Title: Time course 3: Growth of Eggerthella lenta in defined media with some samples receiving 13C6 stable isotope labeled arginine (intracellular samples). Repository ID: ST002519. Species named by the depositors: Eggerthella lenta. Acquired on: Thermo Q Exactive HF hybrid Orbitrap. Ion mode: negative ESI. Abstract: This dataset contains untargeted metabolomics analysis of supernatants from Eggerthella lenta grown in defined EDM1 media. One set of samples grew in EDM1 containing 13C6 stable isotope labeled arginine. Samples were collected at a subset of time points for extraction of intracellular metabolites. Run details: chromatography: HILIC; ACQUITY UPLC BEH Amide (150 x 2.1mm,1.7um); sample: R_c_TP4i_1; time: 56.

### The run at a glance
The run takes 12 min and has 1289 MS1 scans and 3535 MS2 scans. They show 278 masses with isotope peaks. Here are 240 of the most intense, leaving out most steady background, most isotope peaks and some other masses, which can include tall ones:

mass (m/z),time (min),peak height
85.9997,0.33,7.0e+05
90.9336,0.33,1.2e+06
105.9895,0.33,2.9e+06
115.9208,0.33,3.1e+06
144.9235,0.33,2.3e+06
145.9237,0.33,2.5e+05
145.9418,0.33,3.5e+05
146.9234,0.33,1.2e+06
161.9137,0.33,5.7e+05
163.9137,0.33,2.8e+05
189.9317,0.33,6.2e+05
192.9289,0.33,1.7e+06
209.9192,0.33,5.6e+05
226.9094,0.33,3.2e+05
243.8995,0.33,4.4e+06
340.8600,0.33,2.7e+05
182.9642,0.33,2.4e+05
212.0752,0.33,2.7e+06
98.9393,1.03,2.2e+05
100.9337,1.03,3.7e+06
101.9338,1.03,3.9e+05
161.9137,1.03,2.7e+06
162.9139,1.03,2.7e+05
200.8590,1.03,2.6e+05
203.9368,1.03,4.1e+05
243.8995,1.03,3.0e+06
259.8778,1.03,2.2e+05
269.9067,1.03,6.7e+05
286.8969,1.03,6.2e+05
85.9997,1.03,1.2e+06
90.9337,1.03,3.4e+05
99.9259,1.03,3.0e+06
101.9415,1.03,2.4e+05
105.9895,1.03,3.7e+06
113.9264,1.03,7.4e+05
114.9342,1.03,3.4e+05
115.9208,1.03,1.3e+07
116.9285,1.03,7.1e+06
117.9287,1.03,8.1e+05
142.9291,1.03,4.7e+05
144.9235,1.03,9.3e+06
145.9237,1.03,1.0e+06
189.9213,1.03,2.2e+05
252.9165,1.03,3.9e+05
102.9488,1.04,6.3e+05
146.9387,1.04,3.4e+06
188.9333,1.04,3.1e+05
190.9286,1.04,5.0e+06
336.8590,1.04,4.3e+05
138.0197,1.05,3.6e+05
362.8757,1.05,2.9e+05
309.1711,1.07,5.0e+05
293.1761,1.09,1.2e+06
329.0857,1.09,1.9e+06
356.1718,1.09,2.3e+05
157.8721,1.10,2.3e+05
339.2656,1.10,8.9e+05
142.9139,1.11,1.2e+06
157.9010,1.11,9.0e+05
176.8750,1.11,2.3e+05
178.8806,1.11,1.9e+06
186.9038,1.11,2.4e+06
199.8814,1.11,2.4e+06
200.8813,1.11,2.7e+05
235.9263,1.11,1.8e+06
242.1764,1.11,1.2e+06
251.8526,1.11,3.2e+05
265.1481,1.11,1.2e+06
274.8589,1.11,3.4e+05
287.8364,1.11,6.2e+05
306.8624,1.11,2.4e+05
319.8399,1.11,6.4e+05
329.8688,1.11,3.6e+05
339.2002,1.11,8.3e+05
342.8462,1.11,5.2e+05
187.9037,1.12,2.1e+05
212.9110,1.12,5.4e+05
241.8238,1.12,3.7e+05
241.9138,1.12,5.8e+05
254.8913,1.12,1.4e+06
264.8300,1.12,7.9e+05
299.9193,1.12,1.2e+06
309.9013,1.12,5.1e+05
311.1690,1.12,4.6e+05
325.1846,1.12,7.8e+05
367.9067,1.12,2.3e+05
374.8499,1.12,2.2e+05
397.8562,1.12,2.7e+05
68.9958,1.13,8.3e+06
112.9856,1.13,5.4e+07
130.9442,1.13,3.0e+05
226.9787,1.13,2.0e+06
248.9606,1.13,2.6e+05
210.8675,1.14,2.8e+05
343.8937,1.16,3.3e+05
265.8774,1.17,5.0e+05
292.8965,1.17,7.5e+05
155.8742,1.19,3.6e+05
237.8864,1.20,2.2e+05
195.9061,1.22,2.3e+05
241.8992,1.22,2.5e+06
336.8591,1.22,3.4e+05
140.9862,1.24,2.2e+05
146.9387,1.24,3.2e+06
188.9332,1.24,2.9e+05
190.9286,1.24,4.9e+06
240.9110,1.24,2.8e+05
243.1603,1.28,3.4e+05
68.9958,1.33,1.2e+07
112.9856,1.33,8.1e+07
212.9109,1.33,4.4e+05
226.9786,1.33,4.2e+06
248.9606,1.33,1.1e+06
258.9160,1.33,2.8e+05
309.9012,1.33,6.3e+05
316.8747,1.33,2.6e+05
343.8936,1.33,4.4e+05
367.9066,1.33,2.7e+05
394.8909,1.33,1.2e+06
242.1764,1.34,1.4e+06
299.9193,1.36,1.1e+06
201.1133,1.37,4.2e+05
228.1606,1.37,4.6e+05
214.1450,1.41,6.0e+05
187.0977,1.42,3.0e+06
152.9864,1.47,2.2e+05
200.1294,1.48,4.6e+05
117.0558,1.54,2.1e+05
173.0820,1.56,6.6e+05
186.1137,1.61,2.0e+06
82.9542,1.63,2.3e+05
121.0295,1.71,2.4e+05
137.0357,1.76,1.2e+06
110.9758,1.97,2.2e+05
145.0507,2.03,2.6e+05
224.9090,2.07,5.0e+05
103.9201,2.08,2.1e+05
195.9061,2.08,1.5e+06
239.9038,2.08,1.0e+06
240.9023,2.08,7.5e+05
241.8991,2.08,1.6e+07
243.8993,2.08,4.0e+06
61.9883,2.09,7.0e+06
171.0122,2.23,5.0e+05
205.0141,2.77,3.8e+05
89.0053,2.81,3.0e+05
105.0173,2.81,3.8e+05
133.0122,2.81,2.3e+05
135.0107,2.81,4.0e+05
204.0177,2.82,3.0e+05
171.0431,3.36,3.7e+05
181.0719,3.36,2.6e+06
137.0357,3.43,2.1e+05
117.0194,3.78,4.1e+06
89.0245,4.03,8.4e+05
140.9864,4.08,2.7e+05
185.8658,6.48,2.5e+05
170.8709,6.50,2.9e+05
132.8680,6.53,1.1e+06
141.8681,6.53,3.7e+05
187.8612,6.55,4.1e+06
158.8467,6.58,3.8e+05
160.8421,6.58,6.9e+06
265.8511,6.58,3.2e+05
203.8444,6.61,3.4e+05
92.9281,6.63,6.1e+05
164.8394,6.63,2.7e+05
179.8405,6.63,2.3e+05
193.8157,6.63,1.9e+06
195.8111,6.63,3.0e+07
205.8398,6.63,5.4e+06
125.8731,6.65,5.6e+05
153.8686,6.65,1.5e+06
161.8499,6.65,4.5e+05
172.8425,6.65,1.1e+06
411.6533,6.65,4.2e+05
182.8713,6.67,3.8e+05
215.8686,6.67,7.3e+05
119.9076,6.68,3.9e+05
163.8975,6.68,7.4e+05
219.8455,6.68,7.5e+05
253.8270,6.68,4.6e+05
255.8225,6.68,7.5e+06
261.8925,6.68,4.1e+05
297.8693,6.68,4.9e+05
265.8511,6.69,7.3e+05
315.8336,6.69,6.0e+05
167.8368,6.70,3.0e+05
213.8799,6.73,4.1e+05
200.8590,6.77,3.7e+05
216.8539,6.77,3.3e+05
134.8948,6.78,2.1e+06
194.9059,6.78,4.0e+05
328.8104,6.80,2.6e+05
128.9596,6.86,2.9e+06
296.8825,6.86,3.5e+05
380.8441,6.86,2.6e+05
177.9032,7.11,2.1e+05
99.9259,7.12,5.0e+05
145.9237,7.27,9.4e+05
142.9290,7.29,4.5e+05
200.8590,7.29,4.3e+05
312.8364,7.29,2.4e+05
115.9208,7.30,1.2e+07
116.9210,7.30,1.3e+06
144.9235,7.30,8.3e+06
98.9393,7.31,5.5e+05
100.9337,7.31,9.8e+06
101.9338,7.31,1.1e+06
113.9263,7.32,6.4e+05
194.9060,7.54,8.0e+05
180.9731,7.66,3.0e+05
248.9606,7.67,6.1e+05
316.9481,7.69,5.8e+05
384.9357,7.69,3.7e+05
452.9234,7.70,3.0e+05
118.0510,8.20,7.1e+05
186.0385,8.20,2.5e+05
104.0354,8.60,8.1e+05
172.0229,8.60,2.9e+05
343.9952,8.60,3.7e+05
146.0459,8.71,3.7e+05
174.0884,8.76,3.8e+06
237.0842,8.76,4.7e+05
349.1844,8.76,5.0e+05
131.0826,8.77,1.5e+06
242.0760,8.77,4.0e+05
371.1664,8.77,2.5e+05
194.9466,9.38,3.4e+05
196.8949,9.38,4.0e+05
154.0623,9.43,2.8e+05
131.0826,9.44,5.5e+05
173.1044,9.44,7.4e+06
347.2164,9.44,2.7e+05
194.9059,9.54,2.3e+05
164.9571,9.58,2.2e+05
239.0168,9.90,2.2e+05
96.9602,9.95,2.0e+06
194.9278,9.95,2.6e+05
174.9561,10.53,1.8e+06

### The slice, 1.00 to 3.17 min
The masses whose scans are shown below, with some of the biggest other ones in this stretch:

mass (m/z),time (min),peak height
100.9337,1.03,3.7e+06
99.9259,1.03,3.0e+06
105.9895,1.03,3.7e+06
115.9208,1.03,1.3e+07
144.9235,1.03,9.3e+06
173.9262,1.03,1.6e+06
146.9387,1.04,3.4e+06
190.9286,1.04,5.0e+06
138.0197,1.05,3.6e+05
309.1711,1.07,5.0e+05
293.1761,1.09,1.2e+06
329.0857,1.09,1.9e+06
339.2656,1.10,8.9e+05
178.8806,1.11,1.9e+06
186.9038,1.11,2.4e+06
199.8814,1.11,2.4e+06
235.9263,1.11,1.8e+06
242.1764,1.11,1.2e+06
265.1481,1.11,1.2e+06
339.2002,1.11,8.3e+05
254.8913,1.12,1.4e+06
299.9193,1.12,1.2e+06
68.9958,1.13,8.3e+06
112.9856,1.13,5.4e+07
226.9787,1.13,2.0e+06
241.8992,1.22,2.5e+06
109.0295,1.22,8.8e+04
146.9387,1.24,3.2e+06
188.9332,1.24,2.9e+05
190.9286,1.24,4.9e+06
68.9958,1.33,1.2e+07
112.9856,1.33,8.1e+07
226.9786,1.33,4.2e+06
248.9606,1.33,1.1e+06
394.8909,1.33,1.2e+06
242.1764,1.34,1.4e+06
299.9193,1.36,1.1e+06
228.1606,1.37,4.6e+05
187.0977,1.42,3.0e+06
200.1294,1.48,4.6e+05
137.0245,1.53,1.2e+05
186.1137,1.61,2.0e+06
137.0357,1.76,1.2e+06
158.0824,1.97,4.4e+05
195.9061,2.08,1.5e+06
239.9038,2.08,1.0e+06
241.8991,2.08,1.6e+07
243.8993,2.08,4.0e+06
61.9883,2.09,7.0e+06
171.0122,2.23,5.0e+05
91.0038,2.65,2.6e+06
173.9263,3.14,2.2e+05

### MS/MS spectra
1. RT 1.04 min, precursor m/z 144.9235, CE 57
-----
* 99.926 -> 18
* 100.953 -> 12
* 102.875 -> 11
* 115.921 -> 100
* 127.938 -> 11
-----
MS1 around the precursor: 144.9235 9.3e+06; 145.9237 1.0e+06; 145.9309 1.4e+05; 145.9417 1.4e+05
Reads as inorganic or metal-containing ion.

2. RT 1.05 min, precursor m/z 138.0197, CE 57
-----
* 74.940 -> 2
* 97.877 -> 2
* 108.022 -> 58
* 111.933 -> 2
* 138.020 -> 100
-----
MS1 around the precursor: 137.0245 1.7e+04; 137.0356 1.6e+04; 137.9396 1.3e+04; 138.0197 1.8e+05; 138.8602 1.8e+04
Likely formula C6H5NO3 ([M-H]-, ion C6H4NO3-).

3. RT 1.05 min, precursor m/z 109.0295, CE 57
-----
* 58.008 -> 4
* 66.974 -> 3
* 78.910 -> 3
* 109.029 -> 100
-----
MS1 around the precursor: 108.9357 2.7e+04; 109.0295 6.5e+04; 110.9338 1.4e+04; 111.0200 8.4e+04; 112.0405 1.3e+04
Best ion formula, uncertain: C6H5O2-.

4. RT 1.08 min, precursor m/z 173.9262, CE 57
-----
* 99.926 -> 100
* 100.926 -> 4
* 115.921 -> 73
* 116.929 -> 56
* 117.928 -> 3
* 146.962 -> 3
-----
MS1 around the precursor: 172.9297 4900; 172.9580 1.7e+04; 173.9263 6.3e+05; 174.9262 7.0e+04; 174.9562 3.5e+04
Reads as inorganic or metal-containing ion.

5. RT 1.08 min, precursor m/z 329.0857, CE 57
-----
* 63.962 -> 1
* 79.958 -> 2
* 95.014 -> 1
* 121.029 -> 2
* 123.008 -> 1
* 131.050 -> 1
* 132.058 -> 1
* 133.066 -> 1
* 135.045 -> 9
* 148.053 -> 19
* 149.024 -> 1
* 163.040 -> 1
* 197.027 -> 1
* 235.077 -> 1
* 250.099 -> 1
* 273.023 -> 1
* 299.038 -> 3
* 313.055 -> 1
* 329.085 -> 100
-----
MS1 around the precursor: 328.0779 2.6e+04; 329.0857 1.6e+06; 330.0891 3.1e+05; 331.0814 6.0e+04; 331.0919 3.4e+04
Neutral formula C18H18O4S ([M-H]-); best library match 4,4'-Sulfonylbis[2-(prop-2-en-1-yl)phenol], SMILES C=CCc1cc(S(=O)(=O)c2ccc(O)c(CC=C)c2)ccc1O.
Peak assignments:
m/z 95.014 C5H3O2-
m/z 121.029 C7H5O2-
m/z 131.050 C9H7O- (piece *c1ccc(O)c(CC=C)c1)
m/z 133.066 C9H9O- (piece *c1ccc(O)c(CC=C)c1)
m/z 135.045 C8H7O2-
m/z 148.053 C9H8O2-•
m/z 149.024 C8H5O3-
m/z 163.040 C9H7O3-
m/z 197.027 C9H9O3S- (piece *S(=O)(=O)c1ccc(O)c(CC=C)c1)
m/z 235.077 C16H11O2- loss of C2H6O2S
m/z 273.023 C14H9O4S- loss of C4H8
m/z 299.038 C16H11O4S- loss of C2H6
m/z 313.055 C17H13O4S- loss of CH4
m/z 329.085 C18H17O4S- precursor

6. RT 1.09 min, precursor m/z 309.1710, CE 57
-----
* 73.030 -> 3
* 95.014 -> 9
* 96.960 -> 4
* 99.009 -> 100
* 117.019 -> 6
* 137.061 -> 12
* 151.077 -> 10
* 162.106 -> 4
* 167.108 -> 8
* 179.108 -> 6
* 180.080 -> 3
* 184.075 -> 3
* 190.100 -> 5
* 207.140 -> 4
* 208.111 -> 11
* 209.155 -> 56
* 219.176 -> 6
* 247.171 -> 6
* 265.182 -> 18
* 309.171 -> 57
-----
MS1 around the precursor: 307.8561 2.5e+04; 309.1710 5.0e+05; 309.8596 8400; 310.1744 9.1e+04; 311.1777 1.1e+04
The ion is C17H25O5-.
Peak assignments:
m/z 95.014 C5H3O2-
m/z 99.009 C4H3O3-
m/z 117.019 C4H5O4-
m/z 137.061 C8H9O2-
m/z 151.077 C9H11O2-
m/z 167.108 C10H15O2-
m/z 179.108 C11H15O2-
m/z 208.111 C12H16O3-•
m/z 209.155 C13H21O2-
m/z 219.176 C15H23O- loss of C2H2O4
m/z 247.171 C16H23O2- loss of CH2O3
m/z 309.171 C17H25O5- precursor

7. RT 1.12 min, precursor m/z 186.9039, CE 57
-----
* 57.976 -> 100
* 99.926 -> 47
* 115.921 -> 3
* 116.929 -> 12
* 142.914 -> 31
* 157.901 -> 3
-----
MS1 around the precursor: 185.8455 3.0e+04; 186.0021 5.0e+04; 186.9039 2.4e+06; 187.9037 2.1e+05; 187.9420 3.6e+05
Reads as inorganic or metal-containing ion.

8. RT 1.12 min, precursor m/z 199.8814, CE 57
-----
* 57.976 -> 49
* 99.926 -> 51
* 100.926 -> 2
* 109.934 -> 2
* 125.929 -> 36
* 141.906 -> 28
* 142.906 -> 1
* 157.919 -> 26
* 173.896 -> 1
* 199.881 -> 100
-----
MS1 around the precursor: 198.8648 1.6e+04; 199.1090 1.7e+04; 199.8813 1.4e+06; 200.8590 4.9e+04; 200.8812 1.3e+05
Reads as inorganic or metal-containing ion.

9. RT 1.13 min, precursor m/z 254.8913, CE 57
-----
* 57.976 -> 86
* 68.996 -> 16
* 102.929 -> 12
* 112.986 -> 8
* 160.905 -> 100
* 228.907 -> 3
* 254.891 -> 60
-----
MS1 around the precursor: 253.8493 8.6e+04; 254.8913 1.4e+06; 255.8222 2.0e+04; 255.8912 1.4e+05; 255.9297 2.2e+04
Reads as inorganic or metal-containing ion.

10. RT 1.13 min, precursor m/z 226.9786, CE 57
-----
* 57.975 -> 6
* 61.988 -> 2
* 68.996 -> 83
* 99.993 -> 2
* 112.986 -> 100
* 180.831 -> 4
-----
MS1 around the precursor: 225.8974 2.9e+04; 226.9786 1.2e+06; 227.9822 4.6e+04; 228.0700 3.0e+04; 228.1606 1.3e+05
The ion is C4HF6O4-.
Peak assignments:
m/z 68.996 CF3-
m/z 112.986 C2F3O2-

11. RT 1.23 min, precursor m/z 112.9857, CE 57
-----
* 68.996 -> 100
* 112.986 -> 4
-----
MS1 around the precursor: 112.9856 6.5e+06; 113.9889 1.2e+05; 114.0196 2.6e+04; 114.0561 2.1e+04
Likely Trifluoroacetic acid, O=C(O)C(F)(F)F (C2HF3O2, [M-H]-). This scan alone may not settle the call.
Structure candidates for C2HF3O2 [M-H]-, most likely first:
Trifluoroacetic acid, O=C(O)C(F)(F)F (72%)
not listed (28%)
Peak assignments:
m/z 68.996 CF3- loss of CO2
m/z 112.986 C2F3O2- precursor

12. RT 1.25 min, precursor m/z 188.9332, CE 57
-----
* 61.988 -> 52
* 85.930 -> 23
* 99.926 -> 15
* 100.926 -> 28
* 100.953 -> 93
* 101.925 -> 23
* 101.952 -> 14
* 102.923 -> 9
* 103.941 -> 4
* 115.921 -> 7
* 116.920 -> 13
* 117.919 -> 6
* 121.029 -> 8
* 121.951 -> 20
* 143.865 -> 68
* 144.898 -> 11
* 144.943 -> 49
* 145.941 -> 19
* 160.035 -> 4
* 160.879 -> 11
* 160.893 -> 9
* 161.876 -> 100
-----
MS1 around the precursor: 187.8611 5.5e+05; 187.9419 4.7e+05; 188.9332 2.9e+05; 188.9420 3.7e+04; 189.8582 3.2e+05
Reads as inorganic or metal-containing ion.

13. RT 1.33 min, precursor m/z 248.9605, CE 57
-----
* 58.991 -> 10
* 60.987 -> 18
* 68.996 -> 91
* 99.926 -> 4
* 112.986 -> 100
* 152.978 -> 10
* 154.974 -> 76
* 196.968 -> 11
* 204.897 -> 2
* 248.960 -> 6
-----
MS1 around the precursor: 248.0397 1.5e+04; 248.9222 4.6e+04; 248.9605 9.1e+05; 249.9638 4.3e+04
Appears at about the same time as scan 11, and the two masses fit one molecule, C2HF3O2, as [M-H]- there and [2M+Na-2H]- here. So this ion is probably C4F6NaO4-.
Peak assignments:
m/z 68.996 CF3-
m/z 112.986 C2F3O2-
m/z 154.974 C2F4NaO2- loss of C2F2O2
m/z 248.960 C4F6NaO4- precursor

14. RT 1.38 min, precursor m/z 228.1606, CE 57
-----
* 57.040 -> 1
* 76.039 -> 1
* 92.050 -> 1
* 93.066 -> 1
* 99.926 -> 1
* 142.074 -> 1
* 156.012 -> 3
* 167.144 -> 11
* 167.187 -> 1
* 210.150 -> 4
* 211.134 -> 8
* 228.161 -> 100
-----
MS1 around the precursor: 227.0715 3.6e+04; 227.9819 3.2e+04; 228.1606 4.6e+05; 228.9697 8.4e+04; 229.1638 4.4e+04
Likely formula C12H23NO3 ([M-H]-, ion C12H22NO3-).
Structure candidates for C12H23NO3 [M-H]-, most likely first:
12-amino-12-oxododecanoic acid, NC(=O)CCCCCCCCCCC(=O)O (in silico) (17%)
not listed (83%)
Peak assignments:
m/z 92.050 C6H6N-
m/z 167.144 C11H19O- loss of CH3NO2
m/z 210.150 C12H20NO2- loss of H2O
m/z 211.134 C12H19O3- loss of NH3
m/z 228.161 C12H22NO3- precursor

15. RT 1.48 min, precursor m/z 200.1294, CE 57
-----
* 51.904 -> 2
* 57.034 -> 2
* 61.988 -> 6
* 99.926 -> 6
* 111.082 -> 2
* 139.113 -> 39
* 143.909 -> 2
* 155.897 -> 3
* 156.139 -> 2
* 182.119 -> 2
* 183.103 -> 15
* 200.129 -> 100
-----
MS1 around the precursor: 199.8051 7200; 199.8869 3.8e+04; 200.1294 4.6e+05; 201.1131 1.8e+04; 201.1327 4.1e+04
The ion is C10H18NO3-.
Peak assignments:
m/z 57.034 C3H5O-
m/z 111.082 C7H11O- loss of C3H7NO2
m/z 139.113 C9H15O- loss of CH3NO2
m/z 156.139 C9H18NO- loss of CO2
m/z 182.119 C10H16NO2- loss of H2O
m/z 183.103 C10H15O3- loss of NH3
m/z 200.129 C10H18NO3- precursor

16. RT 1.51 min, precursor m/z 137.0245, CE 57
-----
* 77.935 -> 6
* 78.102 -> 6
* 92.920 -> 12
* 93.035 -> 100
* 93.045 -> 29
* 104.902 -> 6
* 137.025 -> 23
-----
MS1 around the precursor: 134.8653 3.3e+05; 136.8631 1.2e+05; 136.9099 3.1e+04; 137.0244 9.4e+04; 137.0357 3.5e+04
The ion is C7H5O3-.
Peak assignments:
m/z 93.035 C6H5O- loss of CO2
m/z 137.025 C7H5O3- precursor

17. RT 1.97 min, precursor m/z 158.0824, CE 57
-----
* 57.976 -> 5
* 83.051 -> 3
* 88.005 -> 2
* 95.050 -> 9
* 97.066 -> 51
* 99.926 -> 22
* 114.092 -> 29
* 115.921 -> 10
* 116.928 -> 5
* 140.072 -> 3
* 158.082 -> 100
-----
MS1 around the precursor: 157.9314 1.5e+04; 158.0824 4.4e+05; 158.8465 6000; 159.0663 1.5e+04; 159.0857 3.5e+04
Likely formula C7H13NO3 ([M-H]-, ion C7H12NO3-).
Structure candidates for C7H13NO3 [M-H]-, most likely first:
7-amino-7-oxoheptanoic acid, NC(=O)CCCCCC(=O)O (44%)
6-amino-2-methyl-6-oxohexanoic acid, CC(CCCC(N)=O)C(=O)O (5%)
not listed (51%)
Peak assignments:
m/z 83.051 C5H7O- loss of C2H5NO2
m/z 88.005 C2H2NO3- loss of C5H10
m/z 95.050 C6H7O- loss of CH5NO2
m/z 97.066 C6H9O- loss of CH3NO2
m/z 114.092 C6H12NO- loss of CO2
m/z 140.072 C7H10NO2- loss of H2O
m/z 158.082 C7H12NO3- precursor

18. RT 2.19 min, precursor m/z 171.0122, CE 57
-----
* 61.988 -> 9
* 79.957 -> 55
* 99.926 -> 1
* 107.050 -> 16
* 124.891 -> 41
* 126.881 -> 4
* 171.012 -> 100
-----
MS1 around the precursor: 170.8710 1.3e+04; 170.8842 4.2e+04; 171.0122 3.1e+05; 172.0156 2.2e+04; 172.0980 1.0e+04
The ion is C7H7O3S-. Class: Benzene and substituted derivatives.
Peak assignments:
m/z 107.050 C7H7O- loss of O2S
m/z 171.012 C7H7O3S- precursor

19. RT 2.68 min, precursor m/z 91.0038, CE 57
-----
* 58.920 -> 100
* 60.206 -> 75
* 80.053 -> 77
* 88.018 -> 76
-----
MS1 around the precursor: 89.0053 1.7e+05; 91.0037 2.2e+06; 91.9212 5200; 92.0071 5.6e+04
Best ion formula, uncertain: C2H3O4-. Much of the strong signal is not assigned to this ion.

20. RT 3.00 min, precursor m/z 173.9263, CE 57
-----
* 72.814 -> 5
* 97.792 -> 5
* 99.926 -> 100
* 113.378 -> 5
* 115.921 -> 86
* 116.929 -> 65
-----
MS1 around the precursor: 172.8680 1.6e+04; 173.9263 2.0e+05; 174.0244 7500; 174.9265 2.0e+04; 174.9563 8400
Reads as metal adduct ion.

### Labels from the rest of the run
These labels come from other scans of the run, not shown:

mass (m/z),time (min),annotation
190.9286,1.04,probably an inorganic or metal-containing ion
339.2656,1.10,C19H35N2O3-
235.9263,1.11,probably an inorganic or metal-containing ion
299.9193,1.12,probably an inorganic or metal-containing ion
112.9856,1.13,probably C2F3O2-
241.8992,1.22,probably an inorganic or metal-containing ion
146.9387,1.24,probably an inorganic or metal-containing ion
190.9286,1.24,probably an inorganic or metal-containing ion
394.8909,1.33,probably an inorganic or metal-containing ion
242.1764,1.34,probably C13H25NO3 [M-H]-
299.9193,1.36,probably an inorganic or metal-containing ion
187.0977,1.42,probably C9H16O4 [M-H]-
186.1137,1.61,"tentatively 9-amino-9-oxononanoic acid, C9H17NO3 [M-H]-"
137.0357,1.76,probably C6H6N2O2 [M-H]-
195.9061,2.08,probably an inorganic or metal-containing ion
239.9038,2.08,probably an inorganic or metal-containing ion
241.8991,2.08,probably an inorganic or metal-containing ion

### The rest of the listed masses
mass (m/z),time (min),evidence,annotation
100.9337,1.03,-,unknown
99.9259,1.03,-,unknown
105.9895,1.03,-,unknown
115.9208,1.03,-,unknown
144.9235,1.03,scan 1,probably an inorganic or metal-containing ion
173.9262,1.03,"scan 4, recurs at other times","probably an inorganic or metal-containing ion (perhaps background, or a peak's tail)"
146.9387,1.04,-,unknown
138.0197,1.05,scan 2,probably C6H5NO3 [M-H]-
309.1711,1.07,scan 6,C17H25O5-
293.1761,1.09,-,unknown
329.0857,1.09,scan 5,"putatively 4,4'-Sulfonylbis[2-(prop-2-en-1-yl)phenol], C18H18O4S [M-H]-, usually a lab contaminant"
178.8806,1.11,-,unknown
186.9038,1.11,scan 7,probably an inorganic or metal-containing ion
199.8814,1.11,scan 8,probably an inorganic or metal-containing ion
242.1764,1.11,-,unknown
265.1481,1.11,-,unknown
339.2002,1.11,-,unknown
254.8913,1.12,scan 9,probably an inorganic or metal-containing ion
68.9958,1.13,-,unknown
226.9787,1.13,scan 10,C4HF6O4-
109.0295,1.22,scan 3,tentatively C6H5O2-
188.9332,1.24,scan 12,probably an inorganic or metal-containing ion
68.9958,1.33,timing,"probably an in-source fragment of the molecule that gives 112.9856 (likely Trifluoroacetic acid), usually a lab contaminant"
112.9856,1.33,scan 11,"likely Trifluoroacetic acid, C2HF3O2 [M-H]-, usually a lab contaminant"
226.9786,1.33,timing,"probably [2M-H]- of the molecule that gives 112.9856 (likely Trifluoroacetic acid), usually a lab contaminant"
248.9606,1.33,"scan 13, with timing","probably [2M+Na-2H]- of the molecule that gives 112.9856 (likely Trifluoroacetic acid), usually a lab contaminant"
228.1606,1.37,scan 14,probably C12H23NO3 [M-H]-
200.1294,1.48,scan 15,C10H18NO3-
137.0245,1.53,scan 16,C7H5O3-
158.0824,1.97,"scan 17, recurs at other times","probably C7H13NO3 [M-H]- (perhaps background, or a peak's tail)"
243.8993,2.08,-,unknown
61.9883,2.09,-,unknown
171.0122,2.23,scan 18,C7H7O3S-
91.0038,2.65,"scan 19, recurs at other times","tentatively C2H3O4- (the spectrum may be mixed) (perhaps background, or a peak's tail)"
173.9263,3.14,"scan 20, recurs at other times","probably a metal adduct ion (perhaps background, or a peak's tail)"

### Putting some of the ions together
- At 1.33 min, 4 masses probably come from one molecule, likely Trifluoroacetic acid (C2HF3O2), usually a lab contaminant: 112.9856 [M-H]-, 226.9786 [2M-H]-, 248.9606 [2M+Na-2H]- and 68.9958 fragment.